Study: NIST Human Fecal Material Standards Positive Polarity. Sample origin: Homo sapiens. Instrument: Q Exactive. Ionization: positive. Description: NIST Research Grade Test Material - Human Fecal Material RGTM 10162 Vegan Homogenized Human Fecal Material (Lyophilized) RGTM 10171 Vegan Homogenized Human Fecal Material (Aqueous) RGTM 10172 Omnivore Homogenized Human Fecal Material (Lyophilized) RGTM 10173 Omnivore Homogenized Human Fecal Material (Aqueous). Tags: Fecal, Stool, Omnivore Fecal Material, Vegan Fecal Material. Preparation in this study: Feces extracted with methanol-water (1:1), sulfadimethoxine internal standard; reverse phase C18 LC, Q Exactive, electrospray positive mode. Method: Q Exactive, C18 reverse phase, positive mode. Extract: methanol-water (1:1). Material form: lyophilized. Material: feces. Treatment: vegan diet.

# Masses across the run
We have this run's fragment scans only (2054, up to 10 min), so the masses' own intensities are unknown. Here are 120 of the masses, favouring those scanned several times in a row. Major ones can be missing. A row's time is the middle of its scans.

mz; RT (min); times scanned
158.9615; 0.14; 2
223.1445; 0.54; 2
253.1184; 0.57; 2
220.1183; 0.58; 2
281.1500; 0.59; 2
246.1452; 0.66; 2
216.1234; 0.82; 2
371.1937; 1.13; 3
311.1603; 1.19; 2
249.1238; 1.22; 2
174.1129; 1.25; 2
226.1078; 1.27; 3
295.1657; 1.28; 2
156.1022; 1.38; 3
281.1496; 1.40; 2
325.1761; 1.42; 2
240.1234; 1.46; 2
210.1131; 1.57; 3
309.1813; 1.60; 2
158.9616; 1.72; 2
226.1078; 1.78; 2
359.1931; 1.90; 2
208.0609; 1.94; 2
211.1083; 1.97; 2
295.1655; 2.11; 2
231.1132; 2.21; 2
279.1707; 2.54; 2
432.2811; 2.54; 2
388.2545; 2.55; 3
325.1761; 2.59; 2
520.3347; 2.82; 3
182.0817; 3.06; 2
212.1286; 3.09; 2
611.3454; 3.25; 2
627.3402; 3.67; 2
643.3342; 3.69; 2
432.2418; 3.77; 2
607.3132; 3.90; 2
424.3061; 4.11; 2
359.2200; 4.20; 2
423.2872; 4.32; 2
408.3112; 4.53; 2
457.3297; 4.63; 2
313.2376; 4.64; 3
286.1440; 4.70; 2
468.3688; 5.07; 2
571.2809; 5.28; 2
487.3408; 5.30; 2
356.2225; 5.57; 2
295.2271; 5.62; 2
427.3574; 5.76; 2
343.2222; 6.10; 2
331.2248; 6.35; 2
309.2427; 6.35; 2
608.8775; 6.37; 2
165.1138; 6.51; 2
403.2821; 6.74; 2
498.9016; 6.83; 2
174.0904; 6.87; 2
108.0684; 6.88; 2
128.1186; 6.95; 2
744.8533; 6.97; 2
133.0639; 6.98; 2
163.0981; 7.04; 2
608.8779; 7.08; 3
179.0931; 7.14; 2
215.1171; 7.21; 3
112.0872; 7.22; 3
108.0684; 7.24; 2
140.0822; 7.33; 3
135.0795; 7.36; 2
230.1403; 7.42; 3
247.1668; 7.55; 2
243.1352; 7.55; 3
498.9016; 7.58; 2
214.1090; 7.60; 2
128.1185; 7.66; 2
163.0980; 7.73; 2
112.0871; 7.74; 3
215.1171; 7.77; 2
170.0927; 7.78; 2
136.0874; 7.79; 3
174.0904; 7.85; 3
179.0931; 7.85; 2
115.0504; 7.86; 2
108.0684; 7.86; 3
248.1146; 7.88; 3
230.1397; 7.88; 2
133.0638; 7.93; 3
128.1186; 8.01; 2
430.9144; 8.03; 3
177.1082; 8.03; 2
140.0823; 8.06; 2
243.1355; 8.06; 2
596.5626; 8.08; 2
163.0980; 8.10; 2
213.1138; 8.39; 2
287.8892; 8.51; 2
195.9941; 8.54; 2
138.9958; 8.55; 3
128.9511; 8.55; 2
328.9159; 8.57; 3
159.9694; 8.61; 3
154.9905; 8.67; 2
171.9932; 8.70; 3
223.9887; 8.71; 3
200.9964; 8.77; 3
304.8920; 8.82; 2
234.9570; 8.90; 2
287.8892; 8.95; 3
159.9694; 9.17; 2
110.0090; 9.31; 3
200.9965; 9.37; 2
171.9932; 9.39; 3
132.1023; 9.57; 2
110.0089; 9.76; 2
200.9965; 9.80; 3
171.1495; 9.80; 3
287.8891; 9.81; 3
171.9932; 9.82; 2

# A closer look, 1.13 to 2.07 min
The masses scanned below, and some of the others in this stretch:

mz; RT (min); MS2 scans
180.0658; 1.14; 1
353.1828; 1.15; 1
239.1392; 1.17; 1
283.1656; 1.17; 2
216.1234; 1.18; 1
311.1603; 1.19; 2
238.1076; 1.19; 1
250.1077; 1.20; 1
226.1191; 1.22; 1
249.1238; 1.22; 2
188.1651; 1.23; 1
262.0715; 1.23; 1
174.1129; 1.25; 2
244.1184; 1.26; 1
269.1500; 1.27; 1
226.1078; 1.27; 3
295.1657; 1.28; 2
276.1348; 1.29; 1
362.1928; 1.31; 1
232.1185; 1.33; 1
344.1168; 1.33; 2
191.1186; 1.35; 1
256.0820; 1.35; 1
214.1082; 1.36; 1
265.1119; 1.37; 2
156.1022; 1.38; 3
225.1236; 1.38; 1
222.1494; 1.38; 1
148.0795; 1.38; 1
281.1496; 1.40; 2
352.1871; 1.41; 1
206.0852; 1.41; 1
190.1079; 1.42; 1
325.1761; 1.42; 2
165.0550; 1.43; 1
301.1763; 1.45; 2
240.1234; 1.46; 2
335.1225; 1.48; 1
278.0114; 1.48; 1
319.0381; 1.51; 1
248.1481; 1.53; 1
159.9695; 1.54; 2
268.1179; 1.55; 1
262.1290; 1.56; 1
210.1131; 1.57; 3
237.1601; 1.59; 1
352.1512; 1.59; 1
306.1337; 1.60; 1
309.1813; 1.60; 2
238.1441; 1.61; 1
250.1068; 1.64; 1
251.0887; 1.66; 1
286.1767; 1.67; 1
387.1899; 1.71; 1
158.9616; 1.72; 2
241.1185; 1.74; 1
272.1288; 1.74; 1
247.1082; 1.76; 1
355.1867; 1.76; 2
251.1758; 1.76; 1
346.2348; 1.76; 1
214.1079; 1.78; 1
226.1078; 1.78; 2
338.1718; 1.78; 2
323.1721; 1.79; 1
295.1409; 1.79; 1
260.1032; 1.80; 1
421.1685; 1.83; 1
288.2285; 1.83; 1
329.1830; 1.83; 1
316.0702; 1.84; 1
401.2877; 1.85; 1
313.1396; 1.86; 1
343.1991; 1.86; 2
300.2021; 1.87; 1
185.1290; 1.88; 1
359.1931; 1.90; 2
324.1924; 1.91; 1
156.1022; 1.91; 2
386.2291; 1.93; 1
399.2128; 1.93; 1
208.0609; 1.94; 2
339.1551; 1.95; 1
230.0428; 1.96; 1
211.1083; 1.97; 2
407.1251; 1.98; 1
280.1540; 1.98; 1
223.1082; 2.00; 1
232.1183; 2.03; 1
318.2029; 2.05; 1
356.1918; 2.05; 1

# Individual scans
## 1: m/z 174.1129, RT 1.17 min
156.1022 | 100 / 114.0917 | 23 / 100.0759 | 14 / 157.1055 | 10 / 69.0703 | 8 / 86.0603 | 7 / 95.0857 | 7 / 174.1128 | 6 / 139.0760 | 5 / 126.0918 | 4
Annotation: Composition C8H16NO3+; not identified further.
Peaks: 69.0703 C5H9+; 86.0603 C4H8NO+; 95.0857 C7H11+; 100.0759 C5H10NO+; 114.0917 C6H12NO+; 126.0918 C7H12NO+; 139.0760 C8H11O2+; 156.1022 C8H14NO2+; 174.1128 precursor

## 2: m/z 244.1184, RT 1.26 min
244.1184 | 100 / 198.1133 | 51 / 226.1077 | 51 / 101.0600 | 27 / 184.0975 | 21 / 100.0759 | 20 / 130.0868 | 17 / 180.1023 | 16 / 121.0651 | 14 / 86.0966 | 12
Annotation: Composition C11H18NO5+; not identified further.
Peaks: 86.0966 C5H12N+; 100.0759 C5H10NO+; 101.0600 C5H9O2+; 121.0651 C8H9O+; 130.0868 C6H12NO2+; 180.1023 C10H14NO2+; 184.0975 C9H14NO3+; 198.1133 C10H16NO3+; 226.1077 C11H16NO4+; 244.1184 precursor

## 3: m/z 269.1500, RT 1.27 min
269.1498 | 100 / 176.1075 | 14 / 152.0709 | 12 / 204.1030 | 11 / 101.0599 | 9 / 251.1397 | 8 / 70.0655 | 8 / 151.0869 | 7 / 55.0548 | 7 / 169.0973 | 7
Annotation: Composition C13H21N2O4+; not identified further.
Peaks: 55.0548 C4H7+; 70.0655 C4H8N+; 101.0599 C5H9O2+; 151.0869 C8H11N2O+; 152.0709 C8H10NO2+; 169.0973 C8H13N2O2+; 176.1075 C11H14NO+; 204.1030 C12H14NO2+; 251.1397 C13H19N2O3+; 269.1498 precursor
Chance of each structure for C13H20N2O4 [M+H]+: Cc1ncc(CO)c(CNC(C(=O)O)C(C)C)c1O: 11%; none of these: 89%

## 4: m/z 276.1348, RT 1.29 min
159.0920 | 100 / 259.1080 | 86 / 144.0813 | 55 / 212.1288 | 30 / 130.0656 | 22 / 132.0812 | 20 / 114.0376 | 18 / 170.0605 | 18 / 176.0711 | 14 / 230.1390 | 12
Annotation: Composition C14H18N3O3+; not identified further. Likely class: Carboxylic acids and derivatives.
Peaks: 130.0656 C9H8N+; 132.0812 C9H10N+; 144.0813 C10H10N+; 159.0920 C10H11N2+; 170.0605 C11H8NO+; 176.0711 C10H10NO2+; 259.1080 C14H15N2O3+

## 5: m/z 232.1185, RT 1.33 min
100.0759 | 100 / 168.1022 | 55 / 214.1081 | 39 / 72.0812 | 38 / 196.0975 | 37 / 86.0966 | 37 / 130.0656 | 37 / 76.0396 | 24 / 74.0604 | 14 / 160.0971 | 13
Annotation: Composition C10H18NO5+; not identified further.
Peaks: 72.0812 C4H10N+; 74.0604 C3H8NO+; 76.0396 C2H6NO2+; 86.0966 C5H12N+; 100.0759 C5H10NO+; 130.0656 C9H8N+; 160.0971 C7H14NO3+; 168.1022 C9H14NO2+; 196.0975 C10H14NO3+; 214.1081 C10H16NO4+

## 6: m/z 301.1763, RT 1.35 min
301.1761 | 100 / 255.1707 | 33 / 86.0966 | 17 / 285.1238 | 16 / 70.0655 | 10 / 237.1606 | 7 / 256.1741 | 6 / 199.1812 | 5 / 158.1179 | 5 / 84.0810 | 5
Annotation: Composition C14H25N2O5+; not identified further. Likely class: Carboxylic acids and derivatives.
Peaks: 70.0655 C4H8N+; 84.0810 C5H10N+; 86.0966 C5H12N+; 158.1179 C8H16NO2+; 199.1812 C11H23N2O+; 237.1606 C13H21N2O2+; 255.1707 C13H23N2O3+; 301.1761 precursor
Chance of each structure for C14H24N2O5 [M+H]+: CC(C)CC(NC(C)C(=O)N1CCCC1C(=O)O)C(=O)O: 11%; none of these: 89%

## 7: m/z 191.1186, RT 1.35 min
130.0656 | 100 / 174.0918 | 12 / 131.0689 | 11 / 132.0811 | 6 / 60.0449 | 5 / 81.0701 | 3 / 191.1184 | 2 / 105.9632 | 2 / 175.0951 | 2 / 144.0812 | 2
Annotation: Composition C11H15N2O+; not identified further. Likely class: Indoles and derivatives.
Peaks: 60.0449 C2H6NO+; 130.0656 C9H8N+; 132.0811 C9H10N+; 174.0918 C11H12NO+; 191.1184 precursor

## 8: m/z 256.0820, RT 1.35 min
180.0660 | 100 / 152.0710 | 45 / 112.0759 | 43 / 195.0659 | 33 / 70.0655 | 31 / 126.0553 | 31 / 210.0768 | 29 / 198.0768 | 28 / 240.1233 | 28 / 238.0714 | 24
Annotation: Ion C11H14NO6+, likely [M+H]+ of C11H13NO6; structure open.
Peaks: 70.0655 C4H8N+; 112.0759 C6H10NO+; 126.0553 C6H8NO2+; 152.0710 C8H10NO2+; 180.0660 C9H10NO3+; 195.0659 C10H11O4+; 198.0768 C9H12NO4+; 210.0768 C10H12NO4+; 238.0714 C11H12NO5+

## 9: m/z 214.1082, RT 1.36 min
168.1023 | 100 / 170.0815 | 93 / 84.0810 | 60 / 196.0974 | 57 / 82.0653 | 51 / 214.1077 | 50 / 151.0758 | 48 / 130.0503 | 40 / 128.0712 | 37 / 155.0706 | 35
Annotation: Composition C10H16NO4+; not identified further.
Peaks: 82.0653 C5H8N+; 84.0810 C5H10N+; 128.0712 C6H10NO2+; 130.0503 C5H8NO3+; 151.0758 C9H11O2+; 155.0706 C8H11O3+; 168.1023 C9H14NO2+; 170.0815 C8H12NO3+; 196.0974 C10H14NO3+; 214.1077 precursor

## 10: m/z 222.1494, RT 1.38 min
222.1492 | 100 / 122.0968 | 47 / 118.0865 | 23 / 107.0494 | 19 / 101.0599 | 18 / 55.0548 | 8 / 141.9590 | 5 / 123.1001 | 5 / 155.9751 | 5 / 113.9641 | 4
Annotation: Composition C13H20NO2+; not identified further.
Peaks: 55.0548 C4H7+; 101.0599 C5H9O2+; 107.0494 C7H7O+; 118.0865 C5H12NO2+; 122.0968 C8H12N+; 222.1492 precursor

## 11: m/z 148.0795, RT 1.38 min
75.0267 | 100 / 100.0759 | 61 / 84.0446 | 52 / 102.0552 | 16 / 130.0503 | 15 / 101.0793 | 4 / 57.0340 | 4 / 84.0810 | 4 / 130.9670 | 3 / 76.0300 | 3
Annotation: Ion C6H14NOS+, likely [M+H]+ of C6H13NOS; structure open.
Peaks: 75.0267 C3H7S+; 84.0446 C4H6NO+; 100.0759 C5H10NO+
Chance of each structure for C6H13NOS [M+H]+: N-(2-methylsulfanylethyl)propanamide, CCC(=O)NCCSC (in silico): 22%; none of these: 78%

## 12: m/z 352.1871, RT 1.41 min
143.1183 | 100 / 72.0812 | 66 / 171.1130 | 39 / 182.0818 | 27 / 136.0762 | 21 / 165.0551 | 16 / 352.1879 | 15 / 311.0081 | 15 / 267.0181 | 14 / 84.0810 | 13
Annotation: Ion C17H26N3O5+, likely [M+H]+ of C17H25N3O5; structure open. Likely class: Polypeptides.
Peaks: 72.0812 C4H10N+; 84.0810 C5H10N+; 136.0762 C8H10NO+; 143.1183 C7H15N2O+; 165.0551 C9H9O3+; 171.1130 C8H15N2O2+; 182.0818 C9H12NO3+; 352.1879 precursor
Chance of each structure for C17H25N3O5 [M+H]+: Ala-Val-Tyr, CC(N)C(=O)NC(C(=O)NC(Cc1ccc(O)cc1)C(=O)O)C(C)C: 51%; Val-Ala-Tyr, CC(NC(=O)C(N)C(C)C)C(=O)NC(Cc1ccc(O)cc1)C(=O)O: 10%; Gly-Leu-Tyr, CC(C)CC(NC(=O)CN)C(=O)NC(Cc1ccc(O)cc1)C(=O)O: 8%; none of these: 31%

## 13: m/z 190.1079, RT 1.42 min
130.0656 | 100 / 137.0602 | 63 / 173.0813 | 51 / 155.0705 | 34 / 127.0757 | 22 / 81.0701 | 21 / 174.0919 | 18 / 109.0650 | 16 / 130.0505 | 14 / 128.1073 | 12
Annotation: Ion C8H16NO4+, likely [M+NH4]+ of C8H12O4; structure open. This scan alone may not settle the call.
Peaks: 81.0701 C6H9+; 109.0650 C7H9O+; 127.0757 C7H11O2+; 137.0602 C8H9O2+; 155.0705 C8H11O3+; 173.0813 C8H13O4+

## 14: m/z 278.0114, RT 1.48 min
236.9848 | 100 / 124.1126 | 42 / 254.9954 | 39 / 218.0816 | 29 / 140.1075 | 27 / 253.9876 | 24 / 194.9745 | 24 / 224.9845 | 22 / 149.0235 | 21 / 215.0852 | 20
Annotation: Probably not a sample metabolite as such: iron adduct ion, FeC11H12NO4+.

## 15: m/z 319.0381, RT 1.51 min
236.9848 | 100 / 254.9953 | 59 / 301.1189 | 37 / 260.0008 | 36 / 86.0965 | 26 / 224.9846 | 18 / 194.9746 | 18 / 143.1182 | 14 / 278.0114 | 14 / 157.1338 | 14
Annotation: Low-mass fragments fit 86.0965 C5H12N+. No formula scored well. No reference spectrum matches.

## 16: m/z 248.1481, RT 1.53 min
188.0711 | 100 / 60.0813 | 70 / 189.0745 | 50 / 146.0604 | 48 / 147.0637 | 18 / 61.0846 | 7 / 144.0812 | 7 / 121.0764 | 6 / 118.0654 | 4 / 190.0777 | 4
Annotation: Mass differences fit C3H9N to 189.0745. Low-mass fragments fit 144.0812 C10H10N+, 121.0764 C7H9N2+, 60.0813 C3H10N+. No formula scored well. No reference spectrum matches.

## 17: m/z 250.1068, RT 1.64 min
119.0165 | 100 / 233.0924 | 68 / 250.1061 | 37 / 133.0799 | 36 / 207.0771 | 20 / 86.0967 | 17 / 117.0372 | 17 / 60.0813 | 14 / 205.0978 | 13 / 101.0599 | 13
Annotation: Tentative composition C13H16NO4+. Another ion of the same compound would help confirm this. Some main peaks are unassigned, so the spectrum may be mixed.

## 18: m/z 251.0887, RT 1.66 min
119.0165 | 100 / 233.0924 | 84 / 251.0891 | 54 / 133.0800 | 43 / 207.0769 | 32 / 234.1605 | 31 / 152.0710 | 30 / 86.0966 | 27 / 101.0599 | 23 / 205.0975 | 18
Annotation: Low-mass fragments fit 101.0599 C5H9O2+, 86.0966 C5H12N+. No formula scored well. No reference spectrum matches.

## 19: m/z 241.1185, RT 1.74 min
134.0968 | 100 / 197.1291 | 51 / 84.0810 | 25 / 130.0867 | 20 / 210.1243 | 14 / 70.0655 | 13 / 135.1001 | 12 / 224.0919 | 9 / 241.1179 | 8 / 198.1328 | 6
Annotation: Composition C11H17N2O4+; not identified further. Likely class: Carboxylic acids and derivatives.
Peaks: 70.0655 C4H8N+; 84.0810 C5H10N+; 130.0867 C6H12NO2+; 134.0968 C9H12N+; 197.1291 C10H17N2O2+; 224.0919 C11H14NO4+; 241.1179 precursor

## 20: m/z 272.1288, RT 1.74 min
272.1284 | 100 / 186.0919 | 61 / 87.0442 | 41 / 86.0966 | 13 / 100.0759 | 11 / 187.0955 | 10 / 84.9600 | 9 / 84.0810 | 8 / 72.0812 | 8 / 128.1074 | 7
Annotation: Ion C16H18NO3+, likely [M+H]+ of C16H17NO3; structure open.
Peaks: 72.0812 C4H10N+; 84.0810 C5H10N+; 86.0966 C5H12N+; 87.0442 C4H7O2+; 100.0759 C5H10NO+; 186.0919 C12H12NO+; 272.1284 precursor

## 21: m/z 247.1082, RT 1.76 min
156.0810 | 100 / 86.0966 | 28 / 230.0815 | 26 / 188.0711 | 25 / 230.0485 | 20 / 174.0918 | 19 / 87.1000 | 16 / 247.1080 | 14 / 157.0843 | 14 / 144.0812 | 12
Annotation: Ion C13H15N2O3+, likely [M+H]+ of C13H14N2O3; structure open.
Peaks: 144.0812 C10H10N+; 156.0810 C11H10N+; 174.0918 C11H12NO+; 188.0711 C11H10NO2+; 230.0815 C13H12NO3+; 247.1080 precursor
Chance of each structure for C13H14N2O3 [M+H]+: O=C(O)C1Cc2c([nH]c3ccccc23)C(CO)N1: 43%; 2-amino-5-(1H-indol-3-yl)-4-oxopentanoic acid, NC(CC(=O)Cc1c[nH]c2ccccc12)C(=O)O: 4%; none of these: 53%

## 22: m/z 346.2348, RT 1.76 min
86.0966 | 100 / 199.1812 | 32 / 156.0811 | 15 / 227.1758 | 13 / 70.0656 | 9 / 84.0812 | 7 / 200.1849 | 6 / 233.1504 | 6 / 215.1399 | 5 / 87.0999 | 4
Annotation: Ion C16H32N3O5+, likely [M+H]+ of C16H31N3O5; structure open. Likely class: Polypeptides.
Peaks: 70.0656 C4H8N+; 84.0812 C5H10N+; 86.0966 C5H12N+; 156.0811 C11H10N+; 199.1812 C11H23N2O+; 215.1399 C10H19N2O3+; 227.1758 C12H23N2O2+; 233.1504 C10H21N2O4+

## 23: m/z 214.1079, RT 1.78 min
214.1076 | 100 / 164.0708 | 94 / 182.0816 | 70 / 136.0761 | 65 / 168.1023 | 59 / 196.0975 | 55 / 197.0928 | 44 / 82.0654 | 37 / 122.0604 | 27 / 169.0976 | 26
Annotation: Ion C10H16NO4+, likely [M+H]+ of C10H15NO4; structure open.
Peaks: 82.0654 C5H8N+; 122.0604 C7H8NO+; 136.0761 C8H10NO+; 164.0708 C9H10NO2+; 168.1023 C9H14NO2+; 182.0816 C9H12NO3+; 196.0975 C10H14NO3+; 214.1076 precursor

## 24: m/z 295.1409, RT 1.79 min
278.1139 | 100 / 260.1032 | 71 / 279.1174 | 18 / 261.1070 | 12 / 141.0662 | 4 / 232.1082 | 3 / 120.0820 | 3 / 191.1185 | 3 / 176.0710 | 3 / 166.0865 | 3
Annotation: Ion C13H19N4O4+, likely [M+NH4]+ of C13H15N3O4; structure open.
Peaks: 260.1032 C13H14N3O3+; 278.1139 C13H16N3O4+

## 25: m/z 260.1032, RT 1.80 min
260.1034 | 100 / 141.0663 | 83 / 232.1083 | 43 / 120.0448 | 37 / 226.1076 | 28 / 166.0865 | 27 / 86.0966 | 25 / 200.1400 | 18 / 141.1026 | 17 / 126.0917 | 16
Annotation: Composition C13H14N3O3+; not identified further. Another ion of the same compound would help confirm this.
Peaks: 120.0448 C7H6NO+; 141.0663 C6H9N2O2+; 166.0865 C9H12NO2+; 232.1083 C12H14N3O2+; 260.1034 precursor

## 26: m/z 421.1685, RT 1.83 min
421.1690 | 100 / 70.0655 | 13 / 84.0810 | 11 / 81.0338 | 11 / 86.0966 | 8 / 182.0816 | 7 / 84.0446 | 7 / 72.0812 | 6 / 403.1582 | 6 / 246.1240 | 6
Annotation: Mass differences fit H2O to 403.1582. Low-mass fragments fit 86.0966 C5H12N+, 84.0810 C5H10N+, 84.0446 C4H6NO+, 81.0338 C5H5O+, 72.0812 C4H10N+, 70.0655 C4H8N+. No formula scored well. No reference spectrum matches.

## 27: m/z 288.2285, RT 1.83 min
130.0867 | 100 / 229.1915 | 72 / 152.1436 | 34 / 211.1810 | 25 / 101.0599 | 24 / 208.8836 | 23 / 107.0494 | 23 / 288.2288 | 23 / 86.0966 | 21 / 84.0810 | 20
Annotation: Formula C14H29N3O3 ([M+H]+), rings plus double bonds: 2. No structure assigned.
Peaks: 84.0810 C5H10N+; 86.0966 C5H12N+; 101.0599 C5H9O2+; 107.0494 C7H7O+; 130.0867 C6H12NO2+; 152.1436 C10H18N+; 211.1810 C12H23N2O+; 229.1915 C12H25N2O2+; 288.2288 precursor

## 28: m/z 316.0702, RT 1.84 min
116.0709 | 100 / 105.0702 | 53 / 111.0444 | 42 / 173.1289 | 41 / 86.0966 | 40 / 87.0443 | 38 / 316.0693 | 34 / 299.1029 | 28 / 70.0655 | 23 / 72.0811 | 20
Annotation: Elutes with scan 24, and the two masses fit one molecule, C13H15N3O4, as [M+NH4]+ there and [M+K]+ here. So this ion is probably C13H15KN3O4+.
Peaks: 70.0655 C4H8N+; 72.0811 C4H10N+; 86.0966 C5H12N+; 87.0443 C4H7O2+; 105.0702 C8H9+; 111.0444 C6H7O2+; 116.0709 C5H10NO2+; 316.0693 precursor

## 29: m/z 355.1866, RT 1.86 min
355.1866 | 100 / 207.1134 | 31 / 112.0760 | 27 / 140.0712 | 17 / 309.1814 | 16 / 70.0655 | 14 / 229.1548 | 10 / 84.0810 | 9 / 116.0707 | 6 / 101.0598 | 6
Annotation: Ion C17H27N2O6+, likely [M+H]+ of C17H26N2O6; structure open.
Peaks: 70.0655 C4H8N+; 84.0810 C5H10N+; 101.0598 C5H9O2+; 112.0760 C6H10NO+; 116.0707 C5H10NO2+; 140.0712 C7H10NO2+; 207.1134 C11H15N2O2+; 229.1548 C11H21N2O3+; 309.1814 C16H25N2O4+; 355.1866 precursor

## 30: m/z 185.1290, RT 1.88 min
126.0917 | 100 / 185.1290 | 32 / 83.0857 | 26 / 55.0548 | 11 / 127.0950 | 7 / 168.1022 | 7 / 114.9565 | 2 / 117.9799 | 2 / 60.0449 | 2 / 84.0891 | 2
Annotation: Composition C9H17N2O2+; not identified further.
Peaks: 55.0548 C4H7+; 83.0857 C6H11+; 126.0917 C7H12NO+; 168.1022 C9H14NO2+; 185.1290 precursor

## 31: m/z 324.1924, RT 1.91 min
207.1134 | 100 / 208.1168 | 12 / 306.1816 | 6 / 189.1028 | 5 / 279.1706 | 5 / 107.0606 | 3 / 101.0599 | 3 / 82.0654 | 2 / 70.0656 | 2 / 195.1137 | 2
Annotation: Tentative composition C16H26N3O4+.
Peaks: 189.1028 C11H13N2O+; 207.1134 C11H15N2O2+; 279.1706 C15H23N2O3+; 306.1816 C16H24N3O3+

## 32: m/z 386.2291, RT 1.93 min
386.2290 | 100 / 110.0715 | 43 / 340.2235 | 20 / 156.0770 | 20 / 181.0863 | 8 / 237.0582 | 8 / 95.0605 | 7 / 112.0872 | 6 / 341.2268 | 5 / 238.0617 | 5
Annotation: Tentative composition C18H32N3O6+. Likely class: Carboxylic acids and derivatives.
Peaks: 95.0605 C5H7N2+; 110.0715 C5H8N3+; 112.0872 C5H10N3+; 156.0770 C6H10N3O2+; 181.0863 C10H13O3+; 340.2235 C17H30N3O4+; 386.2290 precursor

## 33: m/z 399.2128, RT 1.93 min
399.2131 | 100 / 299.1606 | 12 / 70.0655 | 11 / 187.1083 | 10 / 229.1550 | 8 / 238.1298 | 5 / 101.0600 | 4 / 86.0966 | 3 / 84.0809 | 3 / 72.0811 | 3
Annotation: Best formula C19H30N2O7 as [M+H]+; not identified further.
Peaks: 70.0655 C4H8N+; 72.0811 C4H10N+; 84.0809 C5H10N+; 86.0966 C5H12N+; 101.0600 C5H9O2+; 187.1083 C8H15N2O3+; 229.1550 C11H21N2O3+; 238.1298 C9H20NO6+; 299.1606 C14H23N2O5+; 399.2131 precursor

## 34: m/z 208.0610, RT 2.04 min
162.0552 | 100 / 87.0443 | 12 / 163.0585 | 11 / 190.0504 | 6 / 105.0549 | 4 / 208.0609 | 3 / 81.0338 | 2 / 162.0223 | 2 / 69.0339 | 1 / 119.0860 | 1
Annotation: Ion C10H10NO4+, likely [M+H]+ of C10H9NO4; structure open.
Peaks: 87.0443 C4H7O2+; 162.0552 C9H8NO2+; 190.0504 C10H8NO3+; 208.0609 precursor

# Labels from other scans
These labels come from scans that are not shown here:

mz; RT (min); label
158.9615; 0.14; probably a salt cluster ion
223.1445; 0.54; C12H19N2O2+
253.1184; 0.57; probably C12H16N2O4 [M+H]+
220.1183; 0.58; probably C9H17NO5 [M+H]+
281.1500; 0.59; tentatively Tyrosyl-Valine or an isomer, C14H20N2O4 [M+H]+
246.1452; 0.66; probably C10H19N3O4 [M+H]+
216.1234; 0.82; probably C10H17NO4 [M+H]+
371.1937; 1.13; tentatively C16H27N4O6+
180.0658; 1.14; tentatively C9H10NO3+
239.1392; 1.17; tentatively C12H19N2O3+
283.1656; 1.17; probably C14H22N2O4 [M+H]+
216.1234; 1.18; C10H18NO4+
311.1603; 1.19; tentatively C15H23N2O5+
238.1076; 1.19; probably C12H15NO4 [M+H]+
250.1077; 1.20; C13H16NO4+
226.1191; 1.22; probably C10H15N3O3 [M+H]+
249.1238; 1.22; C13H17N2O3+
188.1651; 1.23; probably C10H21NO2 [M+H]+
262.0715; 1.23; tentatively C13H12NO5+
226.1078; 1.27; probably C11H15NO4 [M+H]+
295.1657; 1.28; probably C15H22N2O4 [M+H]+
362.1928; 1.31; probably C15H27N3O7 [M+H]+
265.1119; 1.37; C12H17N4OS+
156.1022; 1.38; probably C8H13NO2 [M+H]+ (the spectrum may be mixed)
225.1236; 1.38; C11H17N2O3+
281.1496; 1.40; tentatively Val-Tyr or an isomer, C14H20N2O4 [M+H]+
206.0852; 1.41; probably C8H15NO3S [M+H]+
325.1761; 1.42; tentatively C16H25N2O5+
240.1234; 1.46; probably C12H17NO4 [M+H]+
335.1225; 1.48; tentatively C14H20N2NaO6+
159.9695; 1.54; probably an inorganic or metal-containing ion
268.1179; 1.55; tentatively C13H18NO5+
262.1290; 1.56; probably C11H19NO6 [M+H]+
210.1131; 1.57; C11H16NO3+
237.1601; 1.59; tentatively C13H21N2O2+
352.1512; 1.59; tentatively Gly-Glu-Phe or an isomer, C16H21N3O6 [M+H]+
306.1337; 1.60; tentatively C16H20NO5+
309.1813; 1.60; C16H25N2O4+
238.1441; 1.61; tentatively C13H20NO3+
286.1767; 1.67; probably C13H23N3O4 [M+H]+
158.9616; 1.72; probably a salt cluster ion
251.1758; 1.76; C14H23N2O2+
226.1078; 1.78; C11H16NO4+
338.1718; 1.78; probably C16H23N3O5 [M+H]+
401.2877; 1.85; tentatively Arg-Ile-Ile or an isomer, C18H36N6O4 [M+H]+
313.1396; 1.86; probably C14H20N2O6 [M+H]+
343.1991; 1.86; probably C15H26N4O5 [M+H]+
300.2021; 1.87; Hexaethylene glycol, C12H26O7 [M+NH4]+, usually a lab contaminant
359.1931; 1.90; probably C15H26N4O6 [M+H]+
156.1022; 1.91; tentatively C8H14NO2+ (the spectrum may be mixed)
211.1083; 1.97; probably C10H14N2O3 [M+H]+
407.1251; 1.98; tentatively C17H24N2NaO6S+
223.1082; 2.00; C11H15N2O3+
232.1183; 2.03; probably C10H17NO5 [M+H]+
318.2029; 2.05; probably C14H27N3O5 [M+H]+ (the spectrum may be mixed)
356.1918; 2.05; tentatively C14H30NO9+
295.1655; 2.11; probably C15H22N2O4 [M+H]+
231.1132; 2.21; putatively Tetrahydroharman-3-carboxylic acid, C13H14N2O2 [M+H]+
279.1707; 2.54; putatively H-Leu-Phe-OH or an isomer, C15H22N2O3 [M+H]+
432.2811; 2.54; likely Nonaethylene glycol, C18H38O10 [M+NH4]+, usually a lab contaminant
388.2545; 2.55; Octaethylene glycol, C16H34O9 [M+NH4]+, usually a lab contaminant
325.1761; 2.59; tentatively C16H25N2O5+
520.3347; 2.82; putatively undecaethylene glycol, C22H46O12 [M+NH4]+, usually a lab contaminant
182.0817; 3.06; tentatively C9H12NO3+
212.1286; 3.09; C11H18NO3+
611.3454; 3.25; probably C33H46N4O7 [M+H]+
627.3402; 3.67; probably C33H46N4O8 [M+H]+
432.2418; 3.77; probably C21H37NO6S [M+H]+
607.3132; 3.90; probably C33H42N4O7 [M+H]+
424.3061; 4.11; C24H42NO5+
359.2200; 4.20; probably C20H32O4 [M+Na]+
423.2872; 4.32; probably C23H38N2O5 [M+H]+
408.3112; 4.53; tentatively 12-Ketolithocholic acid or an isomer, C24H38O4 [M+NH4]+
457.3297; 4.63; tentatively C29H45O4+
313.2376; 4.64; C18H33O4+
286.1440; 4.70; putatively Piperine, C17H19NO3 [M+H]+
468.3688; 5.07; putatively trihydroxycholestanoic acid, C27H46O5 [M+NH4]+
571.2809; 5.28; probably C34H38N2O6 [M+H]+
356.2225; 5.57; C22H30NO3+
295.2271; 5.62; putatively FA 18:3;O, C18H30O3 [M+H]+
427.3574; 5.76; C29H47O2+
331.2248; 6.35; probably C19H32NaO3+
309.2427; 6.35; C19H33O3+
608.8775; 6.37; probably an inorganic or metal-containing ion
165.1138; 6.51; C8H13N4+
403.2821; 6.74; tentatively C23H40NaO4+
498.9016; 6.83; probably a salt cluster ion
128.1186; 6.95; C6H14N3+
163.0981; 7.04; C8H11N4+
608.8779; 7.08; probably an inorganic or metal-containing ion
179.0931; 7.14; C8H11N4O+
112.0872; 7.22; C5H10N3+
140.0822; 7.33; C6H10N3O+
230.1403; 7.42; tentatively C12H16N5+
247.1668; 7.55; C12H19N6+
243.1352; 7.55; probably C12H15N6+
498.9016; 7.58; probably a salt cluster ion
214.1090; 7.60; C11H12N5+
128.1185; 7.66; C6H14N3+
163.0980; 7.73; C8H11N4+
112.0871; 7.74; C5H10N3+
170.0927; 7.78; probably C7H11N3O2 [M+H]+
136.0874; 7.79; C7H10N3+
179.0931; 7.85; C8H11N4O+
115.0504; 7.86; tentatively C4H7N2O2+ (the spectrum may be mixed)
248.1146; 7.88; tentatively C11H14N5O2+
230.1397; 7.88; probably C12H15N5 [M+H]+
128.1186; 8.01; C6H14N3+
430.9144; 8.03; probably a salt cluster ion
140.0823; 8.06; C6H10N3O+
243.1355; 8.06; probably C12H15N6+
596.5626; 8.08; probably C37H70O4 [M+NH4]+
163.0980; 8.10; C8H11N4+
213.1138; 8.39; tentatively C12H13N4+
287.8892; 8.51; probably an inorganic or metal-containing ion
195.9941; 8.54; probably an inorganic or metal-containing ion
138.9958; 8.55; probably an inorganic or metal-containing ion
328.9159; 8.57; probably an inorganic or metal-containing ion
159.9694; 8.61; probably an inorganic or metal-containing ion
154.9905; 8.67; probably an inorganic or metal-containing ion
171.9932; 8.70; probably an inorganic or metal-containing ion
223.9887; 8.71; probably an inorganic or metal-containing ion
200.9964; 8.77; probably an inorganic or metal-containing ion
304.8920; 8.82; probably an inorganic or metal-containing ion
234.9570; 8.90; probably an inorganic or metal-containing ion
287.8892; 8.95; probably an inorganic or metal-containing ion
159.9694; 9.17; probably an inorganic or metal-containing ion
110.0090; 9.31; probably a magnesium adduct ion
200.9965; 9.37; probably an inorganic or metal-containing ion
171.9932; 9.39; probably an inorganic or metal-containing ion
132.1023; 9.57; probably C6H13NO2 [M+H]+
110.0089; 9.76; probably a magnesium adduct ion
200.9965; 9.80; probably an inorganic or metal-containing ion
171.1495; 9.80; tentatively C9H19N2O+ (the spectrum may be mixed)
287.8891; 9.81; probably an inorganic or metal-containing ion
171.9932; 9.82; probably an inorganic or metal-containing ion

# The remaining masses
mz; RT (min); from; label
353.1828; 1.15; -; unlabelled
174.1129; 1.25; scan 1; C8H16NO3+
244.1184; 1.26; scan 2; C11H18NO5+
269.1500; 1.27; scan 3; C13H21N2O4+
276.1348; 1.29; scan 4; C14H18N3O3+
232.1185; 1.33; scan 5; C10H18NO5+
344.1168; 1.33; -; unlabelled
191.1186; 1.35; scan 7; C11H15N2O+
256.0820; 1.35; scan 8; probably C11H13NO6 [M+H]+
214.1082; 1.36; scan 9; C10H16NO4+
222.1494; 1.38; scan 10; C13H20NO2+
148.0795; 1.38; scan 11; probably C6H13NOS [M+H]+
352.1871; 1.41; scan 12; probably C17H25N3O5 [M+H]+
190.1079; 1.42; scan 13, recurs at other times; probably C8H12O4 [M+NH4]+ (perhaps background, or a peak's tail)
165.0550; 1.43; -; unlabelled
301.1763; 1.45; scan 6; C14H25N2O5+
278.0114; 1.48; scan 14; probably an iron adduct ion
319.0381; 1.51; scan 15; unlabelled
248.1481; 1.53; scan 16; unlabelled
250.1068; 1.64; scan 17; tentatively C13H16NO4+ (the spectrum may be mixed)
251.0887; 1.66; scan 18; unlabelled
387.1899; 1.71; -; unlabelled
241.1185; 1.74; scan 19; C11H17N2O4+
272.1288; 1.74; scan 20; probably C16H17NO3 [M+H]+
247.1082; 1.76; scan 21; probably C13H14N2O3 [M+H]+
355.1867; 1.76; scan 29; probably C17H26N2O6 [M+H]+
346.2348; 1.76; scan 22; probably C16H31N3O5 [M+H]+
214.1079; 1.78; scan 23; probably C10H15NO4 [M+H]+
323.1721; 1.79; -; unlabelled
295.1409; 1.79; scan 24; probably C13H15N3O4 [M+NH4]+
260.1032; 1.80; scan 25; probably C13H14N3O3+
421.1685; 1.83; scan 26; unlabelled
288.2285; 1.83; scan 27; probably C14H29N3O3 [M+H]+
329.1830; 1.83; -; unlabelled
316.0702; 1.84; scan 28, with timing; probably [M+K]+ of the molecule that gives 295.1409 (C13H15N3O4)
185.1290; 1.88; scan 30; C9H17N2O2+
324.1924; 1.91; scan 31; tentatively C16H26N3O4+
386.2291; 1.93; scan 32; tentatively C18H32N3O6+
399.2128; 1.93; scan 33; probably C19H30N2O7 [M+H]+
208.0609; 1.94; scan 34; probably C10H9NO4 [M+H]+
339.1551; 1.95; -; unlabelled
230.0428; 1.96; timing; probably [M+Na]+ of the molecule that gives 208.0609 (C10H9NO4)
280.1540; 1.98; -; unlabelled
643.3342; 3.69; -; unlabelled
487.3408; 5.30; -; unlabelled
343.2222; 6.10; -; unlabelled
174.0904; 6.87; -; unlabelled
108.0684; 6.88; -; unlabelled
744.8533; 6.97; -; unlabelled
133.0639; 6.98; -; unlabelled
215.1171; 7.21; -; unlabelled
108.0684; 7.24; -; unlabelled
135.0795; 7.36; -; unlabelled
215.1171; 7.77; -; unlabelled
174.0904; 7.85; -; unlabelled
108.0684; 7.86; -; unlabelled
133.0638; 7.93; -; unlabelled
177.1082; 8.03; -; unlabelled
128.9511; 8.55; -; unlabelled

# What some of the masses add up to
- At 1.79 min, 2 masses probably come from one molecule, C13H15N3O4: 295.1409 [M+NH4]+ and 316.0702 [M+K]+.
- At 1.94 min, 2 masses probably come from one molecule, C10H9NO4: 208.0609 [M+H]+ and 230.0428 [M+Na]+.